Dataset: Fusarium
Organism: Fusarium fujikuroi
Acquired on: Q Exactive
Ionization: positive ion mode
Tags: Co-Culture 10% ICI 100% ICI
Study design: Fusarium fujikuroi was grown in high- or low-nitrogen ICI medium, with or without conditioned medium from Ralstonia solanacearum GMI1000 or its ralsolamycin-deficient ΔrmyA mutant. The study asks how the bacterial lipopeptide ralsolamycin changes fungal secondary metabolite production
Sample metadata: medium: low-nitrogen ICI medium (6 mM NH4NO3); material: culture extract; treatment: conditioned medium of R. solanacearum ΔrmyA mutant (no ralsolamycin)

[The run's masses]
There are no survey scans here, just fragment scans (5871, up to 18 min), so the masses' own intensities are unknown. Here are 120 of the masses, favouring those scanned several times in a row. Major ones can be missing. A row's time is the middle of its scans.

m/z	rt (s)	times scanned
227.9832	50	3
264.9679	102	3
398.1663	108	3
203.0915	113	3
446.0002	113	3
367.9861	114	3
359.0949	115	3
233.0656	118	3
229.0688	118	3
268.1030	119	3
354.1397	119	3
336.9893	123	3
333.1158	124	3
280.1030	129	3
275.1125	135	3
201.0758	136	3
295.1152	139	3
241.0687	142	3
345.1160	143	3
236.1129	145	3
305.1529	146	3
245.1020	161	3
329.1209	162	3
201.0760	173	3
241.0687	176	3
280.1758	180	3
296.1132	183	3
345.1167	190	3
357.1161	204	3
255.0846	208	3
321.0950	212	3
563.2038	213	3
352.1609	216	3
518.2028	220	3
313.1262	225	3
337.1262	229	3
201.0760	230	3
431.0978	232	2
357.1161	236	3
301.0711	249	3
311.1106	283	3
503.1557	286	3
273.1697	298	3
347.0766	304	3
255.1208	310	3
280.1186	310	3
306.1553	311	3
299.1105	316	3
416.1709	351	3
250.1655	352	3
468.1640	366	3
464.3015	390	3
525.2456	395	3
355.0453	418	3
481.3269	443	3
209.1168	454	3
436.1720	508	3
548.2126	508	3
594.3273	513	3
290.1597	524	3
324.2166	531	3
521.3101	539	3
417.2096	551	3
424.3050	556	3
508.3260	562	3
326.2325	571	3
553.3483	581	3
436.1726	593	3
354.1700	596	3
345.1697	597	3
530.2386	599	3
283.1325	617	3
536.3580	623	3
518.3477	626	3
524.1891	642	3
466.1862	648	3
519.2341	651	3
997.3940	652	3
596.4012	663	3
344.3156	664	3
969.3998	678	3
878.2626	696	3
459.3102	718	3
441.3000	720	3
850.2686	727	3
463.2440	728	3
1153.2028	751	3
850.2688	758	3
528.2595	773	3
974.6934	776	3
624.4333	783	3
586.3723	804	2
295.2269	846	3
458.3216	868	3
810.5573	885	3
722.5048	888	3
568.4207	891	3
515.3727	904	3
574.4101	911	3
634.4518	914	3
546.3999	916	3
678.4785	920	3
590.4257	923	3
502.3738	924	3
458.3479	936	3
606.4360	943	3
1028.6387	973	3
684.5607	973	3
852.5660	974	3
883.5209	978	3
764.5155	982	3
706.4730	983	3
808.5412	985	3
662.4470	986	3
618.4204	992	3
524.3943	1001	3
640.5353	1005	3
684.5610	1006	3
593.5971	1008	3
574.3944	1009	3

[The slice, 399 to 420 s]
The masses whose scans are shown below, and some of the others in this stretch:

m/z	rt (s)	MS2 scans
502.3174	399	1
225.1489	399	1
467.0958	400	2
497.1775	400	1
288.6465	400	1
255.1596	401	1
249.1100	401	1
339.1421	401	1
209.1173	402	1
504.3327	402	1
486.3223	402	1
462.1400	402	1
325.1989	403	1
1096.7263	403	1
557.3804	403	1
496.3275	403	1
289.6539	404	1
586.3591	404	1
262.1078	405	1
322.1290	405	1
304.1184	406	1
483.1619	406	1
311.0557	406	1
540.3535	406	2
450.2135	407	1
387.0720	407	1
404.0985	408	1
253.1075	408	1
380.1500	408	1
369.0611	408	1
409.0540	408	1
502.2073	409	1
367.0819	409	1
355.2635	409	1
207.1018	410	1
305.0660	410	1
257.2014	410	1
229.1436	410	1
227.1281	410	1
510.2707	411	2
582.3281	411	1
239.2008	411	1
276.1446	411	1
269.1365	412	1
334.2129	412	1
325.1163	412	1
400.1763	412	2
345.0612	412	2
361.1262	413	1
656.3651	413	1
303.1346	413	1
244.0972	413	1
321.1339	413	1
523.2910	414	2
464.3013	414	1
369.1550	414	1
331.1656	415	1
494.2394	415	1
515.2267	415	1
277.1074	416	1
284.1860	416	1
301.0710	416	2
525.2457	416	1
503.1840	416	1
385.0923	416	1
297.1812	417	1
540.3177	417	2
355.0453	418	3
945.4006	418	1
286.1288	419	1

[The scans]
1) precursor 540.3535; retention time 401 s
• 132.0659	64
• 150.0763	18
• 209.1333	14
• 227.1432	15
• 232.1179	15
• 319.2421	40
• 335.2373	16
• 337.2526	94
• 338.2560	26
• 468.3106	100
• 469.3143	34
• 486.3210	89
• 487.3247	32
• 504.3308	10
Ion C29H50NO8+, likely [M+H]+ of C29H49NO8; structure open. (p = 0.90). Likely class: Steroids and steroid derivatives.
Structure candidates for C29H49NO8 [M+H]+, most likely first:
  CC(CCC(=O)NCC(=O)OCC(O)CO)C1CCC2C3C(O)CC4CC(O)CCC4(C)C3CC(O)C12C (in silico): 0.21
  not listed: 0.79
Peaks:
  132.0659 C5H10NO3+
  150.0763 C5H12NO4+
  209.1333 C16H17+
  227.1432 C16H19O+
  232.1179 C10H18NO5+

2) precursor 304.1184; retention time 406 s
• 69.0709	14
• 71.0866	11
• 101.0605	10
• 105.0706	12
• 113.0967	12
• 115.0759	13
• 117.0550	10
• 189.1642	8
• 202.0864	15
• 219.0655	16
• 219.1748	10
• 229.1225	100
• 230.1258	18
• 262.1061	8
Formula candidates: C16H18NO5+ 0.66. The first would be C16H17NO5 as [M+H]+. If C16H18NO5+: fragment formulas: 229.1225 C15H17O2+, 219.0655 C12H11O4+, 202.0864 C12H12NO2+, 117.0550 C5H9O3+, 115.0759 C6H11O2+, 113.0967 C7H13O+, 105.0706 C8H9+, 101.0605 C5H9O2+, 71.0866 C5H11+, 69.0709 C5H9+. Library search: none.

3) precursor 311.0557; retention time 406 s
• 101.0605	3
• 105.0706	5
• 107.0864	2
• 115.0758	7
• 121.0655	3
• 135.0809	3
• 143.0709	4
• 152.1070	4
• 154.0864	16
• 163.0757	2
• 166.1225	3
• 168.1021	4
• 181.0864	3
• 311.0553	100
Small ions: 143.0709 C7H11O3+, 115.0758 C6H11O2+, 107.0864 C8H11+, 105.0706 C8H9+, 101.0605 C5H9O2+. No formula scored well. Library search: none.

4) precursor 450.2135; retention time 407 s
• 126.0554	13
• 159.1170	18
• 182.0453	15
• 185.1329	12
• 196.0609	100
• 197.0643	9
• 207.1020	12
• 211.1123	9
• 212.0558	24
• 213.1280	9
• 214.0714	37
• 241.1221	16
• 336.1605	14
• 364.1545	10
Small ions: 159.1170 C12H15+, 126.0554 C6H8NO2+. No formula scored well. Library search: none.

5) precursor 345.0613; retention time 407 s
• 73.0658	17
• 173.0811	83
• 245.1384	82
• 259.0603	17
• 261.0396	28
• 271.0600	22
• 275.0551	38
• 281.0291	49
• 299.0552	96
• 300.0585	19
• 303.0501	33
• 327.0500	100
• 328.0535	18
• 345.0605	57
Precursor ion composition C17H13O8+; no structure assigned.
Peaks:
  259.0603 C14H11O5+ loss of C3H2O3
  261.0396 C13H9O6+ loss of C4H4O2
  271.0600 C15H11O5+ loss of C2H2O3
  275.0551 C14H11O6+ loss of C3H2O2
  281.0291 C12H9O8+ loss of C5H4
  299.0552 C16H11O6+ loss of CH2O2
  303.0501 C15H11O7+ loss of C2H2O
  327.0500 C17H11O7+ loss of H2O
  345.0605 C17H13O8+ (precursor)

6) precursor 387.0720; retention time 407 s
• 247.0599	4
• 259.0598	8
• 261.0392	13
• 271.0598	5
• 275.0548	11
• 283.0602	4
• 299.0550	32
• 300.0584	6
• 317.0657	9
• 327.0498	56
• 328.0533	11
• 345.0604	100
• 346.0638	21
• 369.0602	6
Ion C19H15O9+, likely [M+H]+ of C19H14O9; structure open. (p = 0.78).
Peaks:
  261.0392 C13H9O6+ loss of C6H6O3
  275.0548 C14H11O6+ loss of C5H4O3
  299.0550 C16H11O6+ loss of C3H4O3
  317.0657 C16H13O7+ loss of C3H2O2
  327.0498 C17H11O7+ loss of C2H4O2
  345.0604 C17H13O8+ loss of C2H2O
  369.0602 C19H13O8+ loss of H2O

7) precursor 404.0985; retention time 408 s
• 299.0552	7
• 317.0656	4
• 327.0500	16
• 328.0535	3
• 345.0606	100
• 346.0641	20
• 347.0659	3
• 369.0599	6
Comes out with scan 6, and the two masses fit one molecule, C19H14O9, as [M+H]+ there and [M+NH4]+ here. Without that clue: Formula candidates: C19H18NO9+ 0.63. If C19H18NO9+: assigned ions: 345.0606 C17H13O8+, 327.0500 C17H11O7+, 299.0552 C16H11O6+. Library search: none.

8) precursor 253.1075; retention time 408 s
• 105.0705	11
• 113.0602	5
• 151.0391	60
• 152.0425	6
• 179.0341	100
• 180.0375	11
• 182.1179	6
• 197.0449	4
Ion C13H17O5+, likely [M+H]+ of C13H16O5; structure open. (p = 0.86).
Peaks:
  105.0705 C8H9+ loss of C5H8O5
  113.0602 C6H9O2+ loss of C7H8O3
  151.0391 C8H7O3+ loss of C5H10O2
  179.0341 C9H7O4+ loss of C4H10O

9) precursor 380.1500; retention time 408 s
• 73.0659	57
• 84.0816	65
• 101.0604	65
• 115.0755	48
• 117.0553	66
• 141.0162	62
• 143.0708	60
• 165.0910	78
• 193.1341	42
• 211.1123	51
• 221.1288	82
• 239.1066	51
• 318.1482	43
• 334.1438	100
Tentative composition C22H22NO5+. (p = 0.58).
Peaks:
  73.0659 C4H9O+
  84.0816 C5H10N+
  101.0604 C5H9O2+
  115.0755 C6H11O2+
  117.0553 C5H9O3+
  143.0708 C7H11O3+
  165.0910 C10H13O2+
  211.1123 C15H15O+ loss of C7H7NO4
  239.1066 C16H15O2+ loss of C6H7NO3
  334.1438 C21H20NO3+ loss of CH2O2

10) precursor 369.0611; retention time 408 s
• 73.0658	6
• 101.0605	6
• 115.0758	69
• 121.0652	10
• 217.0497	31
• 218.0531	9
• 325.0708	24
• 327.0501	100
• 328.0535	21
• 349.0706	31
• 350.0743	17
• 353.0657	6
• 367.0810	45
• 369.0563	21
Tentative composition C19H13O8+. This ion alone may not settle the call.

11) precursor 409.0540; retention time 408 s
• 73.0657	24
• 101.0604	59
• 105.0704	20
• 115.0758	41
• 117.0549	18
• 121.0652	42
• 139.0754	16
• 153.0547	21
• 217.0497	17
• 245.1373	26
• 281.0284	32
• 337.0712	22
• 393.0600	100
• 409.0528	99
Elutes with scan 6, and together they fit one molecule, C19H14O9, as [M+H]+ there and [M+Na]+ here. So this ion is probably C19H14NaO9+.

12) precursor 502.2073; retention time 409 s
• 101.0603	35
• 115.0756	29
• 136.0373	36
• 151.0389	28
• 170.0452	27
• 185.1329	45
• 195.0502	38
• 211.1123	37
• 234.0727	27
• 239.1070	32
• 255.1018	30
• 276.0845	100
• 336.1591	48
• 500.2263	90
Ion C26H32NO9+, likely [M+H]+ of C26H31NO9; structure open. (p = 0.78).
Peaks:
  101.0603 C5H9O2+
  115.0756 C6H11O2+
  151.0389 C8H7O3+
  170.0452 C7H8NO4+
  185.1329 C14H17+
  195.0502 C6H11O7+
  211.1123 C15H15O+
  239.1070 C16H15O2+
  255.1018 C16H15O3+
  276.0845 C11H16O8+•
  336.1591 C21H22NO3+ loss of C5H10O6

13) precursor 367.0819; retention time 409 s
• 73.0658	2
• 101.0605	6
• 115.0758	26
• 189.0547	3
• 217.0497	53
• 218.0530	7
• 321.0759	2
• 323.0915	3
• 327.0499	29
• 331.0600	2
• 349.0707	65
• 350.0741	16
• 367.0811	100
The ion is best explained as C20H15O7+.
Peaks:
  217.0497 C12H9O4+ loss of C8H6O3
  323.0915 C19H15O5+ loss of CO2
  327.0499 C17H11O7+ loss of C3H4
  349.0707 C20H13O6+ loss of H2O
  367.0811 C20H15O7+ (precursor)

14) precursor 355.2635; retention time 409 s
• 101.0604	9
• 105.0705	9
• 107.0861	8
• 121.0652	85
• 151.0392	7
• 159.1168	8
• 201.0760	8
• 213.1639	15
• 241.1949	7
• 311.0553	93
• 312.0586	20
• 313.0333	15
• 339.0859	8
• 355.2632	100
Ion C24H35O2+, likely [M+H-2H2O]+ of C24H38O4; structure open.

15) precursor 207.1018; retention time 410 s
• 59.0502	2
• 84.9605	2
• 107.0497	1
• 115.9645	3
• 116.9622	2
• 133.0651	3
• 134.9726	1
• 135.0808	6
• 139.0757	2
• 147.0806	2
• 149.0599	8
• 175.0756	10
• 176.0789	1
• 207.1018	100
Mass differences fit CH4O to 175.0756, C2H4O2 to 147.0806. Formula candidates: C12H15O3+ 0.67. If C12H15O3+: assigned product ions: 175.0756 C11H11O2+, 149.0599 C9H9O2+, 147.0806 C10H11O+, 139.0757 C8H11O2+, 135.0808 C9H11O+, 133.0651 C9H9O+, 107.0497 C7H7O+, 59.0502 C3H7O+. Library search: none.

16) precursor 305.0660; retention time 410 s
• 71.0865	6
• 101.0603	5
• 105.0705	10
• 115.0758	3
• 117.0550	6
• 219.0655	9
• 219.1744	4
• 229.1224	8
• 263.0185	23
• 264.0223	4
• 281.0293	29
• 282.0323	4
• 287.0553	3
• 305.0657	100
Mass differences fit C3H2O3 to 219.0655. Small ions: 117.0550 C5H9O3+, 105.0705 C8H9+, 101.0603 C5H9O2+, 71.0865 C5H11+. No formula scored well. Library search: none.

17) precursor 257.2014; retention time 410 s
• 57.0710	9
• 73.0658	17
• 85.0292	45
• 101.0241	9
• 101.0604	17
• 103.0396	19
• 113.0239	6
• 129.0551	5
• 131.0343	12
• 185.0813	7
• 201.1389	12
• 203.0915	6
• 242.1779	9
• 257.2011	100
Mass differences fit C4H8 to 201.1389. No formula scored well. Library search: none.

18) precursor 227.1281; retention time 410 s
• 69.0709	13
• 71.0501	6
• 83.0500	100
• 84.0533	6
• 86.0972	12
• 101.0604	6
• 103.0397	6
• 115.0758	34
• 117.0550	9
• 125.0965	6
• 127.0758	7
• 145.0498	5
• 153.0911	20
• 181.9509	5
Best formula C12H18O4 as [M+H]+; not identified further.
Peaks:
  69.0709 C5H9+ loss of C7H10O4
  71.0501 C4H7O+ loss of C8H12O3
  83.0500 C5H7O+ loss of C7H12O3
  101.0604 C5H9O2+ loss of C7H10O2
  103.0397 C4H7O3+ loss of C8H12O
  115.0758 C6H11O2+ loss of C6H8O2
  117.0550 C5H9O3+ loss of C7H10O
  125.0965 C8H13O+ loss of C4H6O3
  127.0758 C7H11O2+ loss of C5H8O2
  145.0498 C6H9O4+ loss of C6H10
  153.0911 C9H13O2+ loss of C3H6O2

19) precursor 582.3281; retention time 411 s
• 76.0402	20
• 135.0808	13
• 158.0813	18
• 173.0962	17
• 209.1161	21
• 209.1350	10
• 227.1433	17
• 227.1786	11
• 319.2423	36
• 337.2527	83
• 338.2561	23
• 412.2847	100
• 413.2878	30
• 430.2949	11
Small ions: 135.0808 C9H11O+, 76.0402 C2H6NO2+. No formula scored well. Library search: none.

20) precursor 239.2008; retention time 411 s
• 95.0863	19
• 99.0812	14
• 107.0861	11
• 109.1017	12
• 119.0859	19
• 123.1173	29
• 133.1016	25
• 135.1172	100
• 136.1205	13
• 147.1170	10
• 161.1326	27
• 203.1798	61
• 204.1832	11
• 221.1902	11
Ion C15H27O2+, likely [M+H]+ of C15H26O2; structure open. (p = 0.75).
Structure candidates for C15H26O2 [M+H]+, most likely first:
  Bisabolol oxide A, CC1=CCC(C2(C)CCC(O)C(C)(C)O2)CC1: 0.22
  Bisabolol oxide B, CC1=CCC(C2(C)CCC(C(C)(C)O)O2)CC1: 0.07
  Armillariol A, CC1=CCC(C(C)=CCC(O)C(C)(C)O)CC1: 0.05
  not listed: 0.66
Peaks:
  95.0863 C7H11+ loss of C8H16O2
  99.0812 C6H11O+ loss of C9H16O
  107.0861 C8H11+ loss of C7H16O2
  109.1017 C8H13+ loss of C7H14O2
  119.0859 C9H11+
  123.1173 C9H15+ loss of C6H12O2
  135.1172 C10H15+ loss of C5H12O2
  161.1326 C12H17+
  203.1798 C15H23+ loss of 2 H2O
  221.1902 C15H25O+ loss of H2O

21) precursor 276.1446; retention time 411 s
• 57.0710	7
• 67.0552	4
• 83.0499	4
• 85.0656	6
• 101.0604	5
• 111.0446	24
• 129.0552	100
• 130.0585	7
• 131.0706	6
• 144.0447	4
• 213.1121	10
Tentative composition C12H22NO6+. This spectrum alone may not be enough to confirm it. (p = 0.57).
Peaks:
  57.0710 C4H9+
  85.0656 C5H9O+ loss of C7H13NO5
  101.0604 C5H9O2+ loss of C7H13NO4
  111.0446 C6H7O2+ loss of C6H15NO4
  129.0552 C6H9O3+ loss of C6H13NO3
  131.0706 C6H11O3+ loss of C6H11NO3
  144.0447 C9H6NO+
  213.1121 C11H17O4+ loss of CH5NO2

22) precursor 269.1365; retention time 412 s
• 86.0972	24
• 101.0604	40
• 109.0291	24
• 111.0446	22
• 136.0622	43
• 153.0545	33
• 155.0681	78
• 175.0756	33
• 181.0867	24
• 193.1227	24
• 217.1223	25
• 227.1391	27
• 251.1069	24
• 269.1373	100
Small ions: 136.0622 C5H6N5+, 101.0604 C5H9O2+, 86.0972 C5H12N+. Commonly read as 136.0622 (protonated adenine), 86.0972 (leucine or isoleucine immonium), though other structures fit. No formula scored well. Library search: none.

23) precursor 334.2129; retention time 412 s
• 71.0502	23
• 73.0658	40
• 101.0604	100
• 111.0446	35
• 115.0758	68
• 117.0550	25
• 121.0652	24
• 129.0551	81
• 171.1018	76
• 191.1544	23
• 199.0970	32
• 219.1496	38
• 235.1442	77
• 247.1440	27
Small ions: 129.0551 C6H9O3+, 121.0652 C8H9O+, 117.0550 C5H9O3+, 115.0758 C6H11O2+, 111.0446 C6H7O2+, 101.0604 C5H9O2+, 71.0502 C4H7O+. Formula candidates: C18H28N3O3+ 0.43. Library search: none.

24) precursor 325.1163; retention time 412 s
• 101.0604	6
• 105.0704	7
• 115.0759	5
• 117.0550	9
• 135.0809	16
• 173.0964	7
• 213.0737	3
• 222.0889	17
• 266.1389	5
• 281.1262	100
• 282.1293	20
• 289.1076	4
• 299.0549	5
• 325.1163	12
Small ions: 135.0809 C9H11O+, 117.0550 C5H9O3+, 105.0704 C8H9+, 101.0604 C5H9O2+. No formula scored well. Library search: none.

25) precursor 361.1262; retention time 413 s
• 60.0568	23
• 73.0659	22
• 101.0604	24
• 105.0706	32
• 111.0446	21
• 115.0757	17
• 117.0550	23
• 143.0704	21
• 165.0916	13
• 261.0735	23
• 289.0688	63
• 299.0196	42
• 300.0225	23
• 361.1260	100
Small ions: 117.0550 C5H9O3+, 115.0757 C6H11O2+, 111.0446 C6H7O2+, 105.0706 C8H9+, 101.0604 C5H9O2+. No formula scored well. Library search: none.

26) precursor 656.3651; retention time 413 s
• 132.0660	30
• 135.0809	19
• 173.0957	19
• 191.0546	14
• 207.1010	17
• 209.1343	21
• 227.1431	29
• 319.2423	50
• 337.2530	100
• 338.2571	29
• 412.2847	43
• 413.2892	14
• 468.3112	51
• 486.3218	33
Small ions: 135.0809 C9H11O+, 132.0660 C5H10NO3+. No formula scored well. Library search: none.

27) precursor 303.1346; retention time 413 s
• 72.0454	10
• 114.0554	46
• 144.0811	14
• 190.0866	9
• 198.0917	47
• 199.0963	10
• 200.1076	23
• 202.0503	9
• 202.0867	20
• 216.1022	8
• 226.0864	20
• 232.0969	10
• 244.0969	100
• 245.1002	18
Tentative composition C16H19N2O4+. (p = 0.61).
Peaks:
  72.0454 C3H6NO+
  114.0554 C5H8NO2+ loss of C11H11NO2
  144.0811 C10H10N+ loss of C6H9NO4
  190.0866 C11H12NO2+ loss of C5H7NO2
  198.0917 C13H12NO+ loss of C3H7NO3
  200.1076 C13H14NO+ loss of C3H5NO3
  202.0503 C11H8NO3+ loss of C5H11NO
  202.0867 C12H12NO2+ loss of C4H7NO2
  216.1022 C13H14NO2+ loss of C3H5NO2
  226.0864 C14H12NO2+ loss of C2H7NO2
  232.0969 C13H14NO3+ loss of C3H5NO
  244.0969 C14H14NO3+ loss of C2H5NO

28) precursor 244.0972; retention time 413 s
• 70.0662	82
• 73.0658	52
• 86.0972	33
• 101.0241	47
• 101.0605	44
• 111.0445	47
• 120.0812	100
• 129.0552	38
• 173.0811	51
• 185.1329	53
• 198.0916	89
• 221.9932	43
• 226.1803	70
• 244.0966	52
Tentative composition C14H14NO3+. (p = 0.79).
Peaks:
  70.0662 C4H8N+ loss of C10H6O3
  73.0658 C4H9O+ loss of C10H5NO2
  101.0241 C4H5O3+ loss of C10H9N
  101.0605 C5H9O2+ loss of C9H5NO
  111.0445 C6H7O2+ loss of C8H7NO
  120.0812 C8H10N+ loss of C6H4O3
  129.0552 C6H9O3+ loss of C8H5N
  198.0916 C13H12NO+ loss of CH2O2
  244.0966 C14H14NO3+ (precursor)

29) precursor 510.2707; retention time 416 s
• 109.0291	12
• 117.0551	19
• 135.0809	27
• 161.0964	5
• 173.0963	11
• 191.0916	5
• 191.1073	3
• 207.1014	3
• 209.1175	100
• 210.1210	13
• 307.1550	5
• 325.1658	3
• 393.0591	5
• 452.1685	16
Ion C26H40NO9+, likely [M+NH4]+ of C26H36O9; structure open. (p = 0.75). Likely class: Benzene and substituted derivatives.
Peaks:
  109.0291 C6H5O2+
  117.0551 C5H9O3+
  135.0809 C9H11O+
  161.0964 C11H13O+
  173.0963 C12H13O+
  191.0916 C8H15O5+
  209.1175 C12H17O3+
  307.1550 C17H23O5+

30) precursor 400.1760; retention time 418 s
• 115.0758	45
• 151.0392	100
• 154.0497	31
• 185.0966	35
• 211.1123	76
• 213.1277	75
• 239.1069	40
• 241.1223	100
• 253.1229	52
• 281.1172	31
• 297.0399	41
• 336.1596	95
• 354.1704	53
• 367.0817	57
Ion C22H26NO6+, likely [M+H]+ of C22H25NO6; structure open. (p = 0.77).
Peaks:
  115.0758 C6H11O2+
  151.0392 C8H7O3+
  154.0497 C7H8NO3+
  185.0966 C13H13O+
  211.1123 C15H15O+ loss of C7H11NO5
  213.1277 C15H17O+ loss of C7H9NO5
  239.1069 C16H15O2+ loss of C6H11NO4
  241.1223 C16H17O2+ loss of C6H9NO4
  253.1229 C17H17O2+ loss of C5H9NO4
  281.1172 C18H17O3+ loss of C4H9NO3
  336.1596 C21H22NO3+ loss of CH2O2 + H2O
  354.1704 C21H24NO4+ loss of CH2O2

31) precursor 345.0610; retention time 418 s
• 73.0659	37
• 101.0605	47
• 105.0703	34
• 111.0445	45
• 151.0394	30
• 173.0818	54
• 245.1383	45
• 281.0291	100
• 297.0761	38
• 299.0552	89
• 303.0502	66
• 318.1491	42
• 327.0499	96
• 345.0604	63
Precursor ion composition C17H13O8+; no structure assigned.
Peaks:
  111.0445 C6H7O2+
  151.0394 C8H7O3+ loss of C9H6O5
  281.0291 C12H9O8+ loss of C5H4
  299.0552 C16H11O6+ loss of CH2O2
  303.0502 C15H11O7+ loss of C2H2O
  327.0499 C17H11O7+ loss of H2O
  345.0604 C17H13O8+ (precursor)

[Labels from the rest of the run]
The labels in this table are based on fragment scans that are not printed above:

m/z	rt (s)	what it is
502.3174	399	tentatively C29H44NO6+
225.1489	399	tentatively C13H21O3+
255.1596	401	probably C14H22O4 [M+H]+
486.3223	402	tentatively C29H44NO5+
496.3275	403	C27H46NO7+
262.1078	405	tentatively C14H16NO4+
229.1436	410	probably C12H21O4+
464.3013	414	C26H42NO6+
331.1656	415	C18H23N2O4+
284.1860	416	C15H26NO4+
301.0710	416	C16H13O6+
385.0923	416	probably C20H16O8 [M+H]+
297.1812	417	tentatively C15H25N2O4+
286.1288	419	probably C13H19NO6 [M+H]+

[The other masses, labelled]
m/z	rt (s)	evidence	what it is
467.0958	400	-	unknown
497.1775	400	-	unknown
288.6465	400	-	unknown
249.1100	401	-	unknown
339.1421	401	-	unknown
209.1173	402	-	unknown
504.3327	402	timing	probably [M+H-2H2O]+ of the molecule that gives 540.3535 (C29H49NO8)
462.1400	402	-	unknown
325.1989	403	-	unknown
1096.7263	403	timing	probably [2M+NH4]+ of the molecule that gives 540.3535 (C29H49NO8)
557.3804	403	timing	probably [M+NH4]+ of the molecule that gives 540.3535 (C29H49NO8)
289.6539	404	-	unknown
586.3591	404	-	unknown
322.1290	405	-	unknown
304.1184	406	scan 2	unknown
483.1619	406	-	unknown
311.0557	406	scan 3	unknown
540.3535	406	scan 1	probably C29H49NO8 [M+H]+
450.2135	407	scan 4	unknown
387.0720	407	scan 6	probably C19H14O9 [M+H]+
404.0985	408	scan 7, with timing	probably [M+NH4]+ of the molecule that gives 387.0720 (C19H14O9)
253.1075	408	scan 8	probably C13H16O5 [M+H]+
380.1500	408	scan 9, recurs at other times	tentatively C22H22NO5+ (perhaps background, or a peak's tail)
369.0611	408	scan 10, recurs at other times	tentatively C19H13O8+ (perhaps background, or a peak's tail)
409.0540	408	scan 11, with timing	probably [M+Na]+ of the molecule that gives 387.0720 (C19H14O9)
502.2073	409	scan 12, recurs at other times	probably C26H31NO9 [M+H]+ (perhaps background, or a peak's tail)
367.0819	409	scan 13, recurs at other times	C20H15O7+ (perhaps background, or a peak's tail)
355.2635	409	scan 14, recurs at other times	probably C24H38O4 [M+H-2H2O]+ (perhaps background, or a peak's tail)
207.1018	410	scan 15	unknown
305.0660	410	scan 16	unknown
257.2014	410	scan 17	unknown
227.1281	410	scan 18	probably C12H18O4 [M+H]+
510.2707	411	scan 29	probably C26H36O9 [M+NH4]+
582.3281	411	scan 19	unknown
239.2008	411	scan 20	probably C15H26O2 [M+H]+
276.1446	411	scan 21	tentatively C12H22NO6+
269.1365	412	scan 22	unknown
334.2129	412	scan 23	unknown
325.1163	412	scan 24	unknown
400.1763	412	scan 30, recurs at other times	probably C22H25NO6 [M+H]+ (perhaps background, or a peak's tail)
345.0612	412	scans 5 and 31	C17H13O8+
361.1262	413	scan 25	unknown
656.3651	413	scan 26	unknown
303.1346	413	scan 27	tentatively C16H19N2O4+
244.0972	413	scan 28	tentatively C14H14NO3+
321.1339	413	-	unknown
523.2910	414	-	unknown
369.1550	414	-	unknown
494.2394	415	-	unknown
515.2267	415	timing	probably [M+Na]+ of the molecule that gives 510.2707 (C26H36O9)
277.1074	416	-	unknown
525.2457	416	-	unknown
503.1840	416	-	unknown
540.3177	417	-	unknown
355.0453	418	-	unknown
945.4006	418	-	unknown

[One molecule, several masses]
- At 406 s, 4 masses probably come from one molecule, C29H49NO8: 540.3535 [M+H]+, 557.3804 [M+NH4]+, 504.3327 [M+H-2H2O]+ and 1096.7263 [2M+NH4]+.
- At 407 s, 3 masses probably come from one molecule, C19H14O9: 387.0720 [M+H]+, 409.0540 [M+Na]+ and 404.0985 [M+NH4]+.
- At 411 s, 2 masses probably come from one molecule, C26H36O9: 510.2707 [M+NH4]+ and 515.2267 [M+Na]+.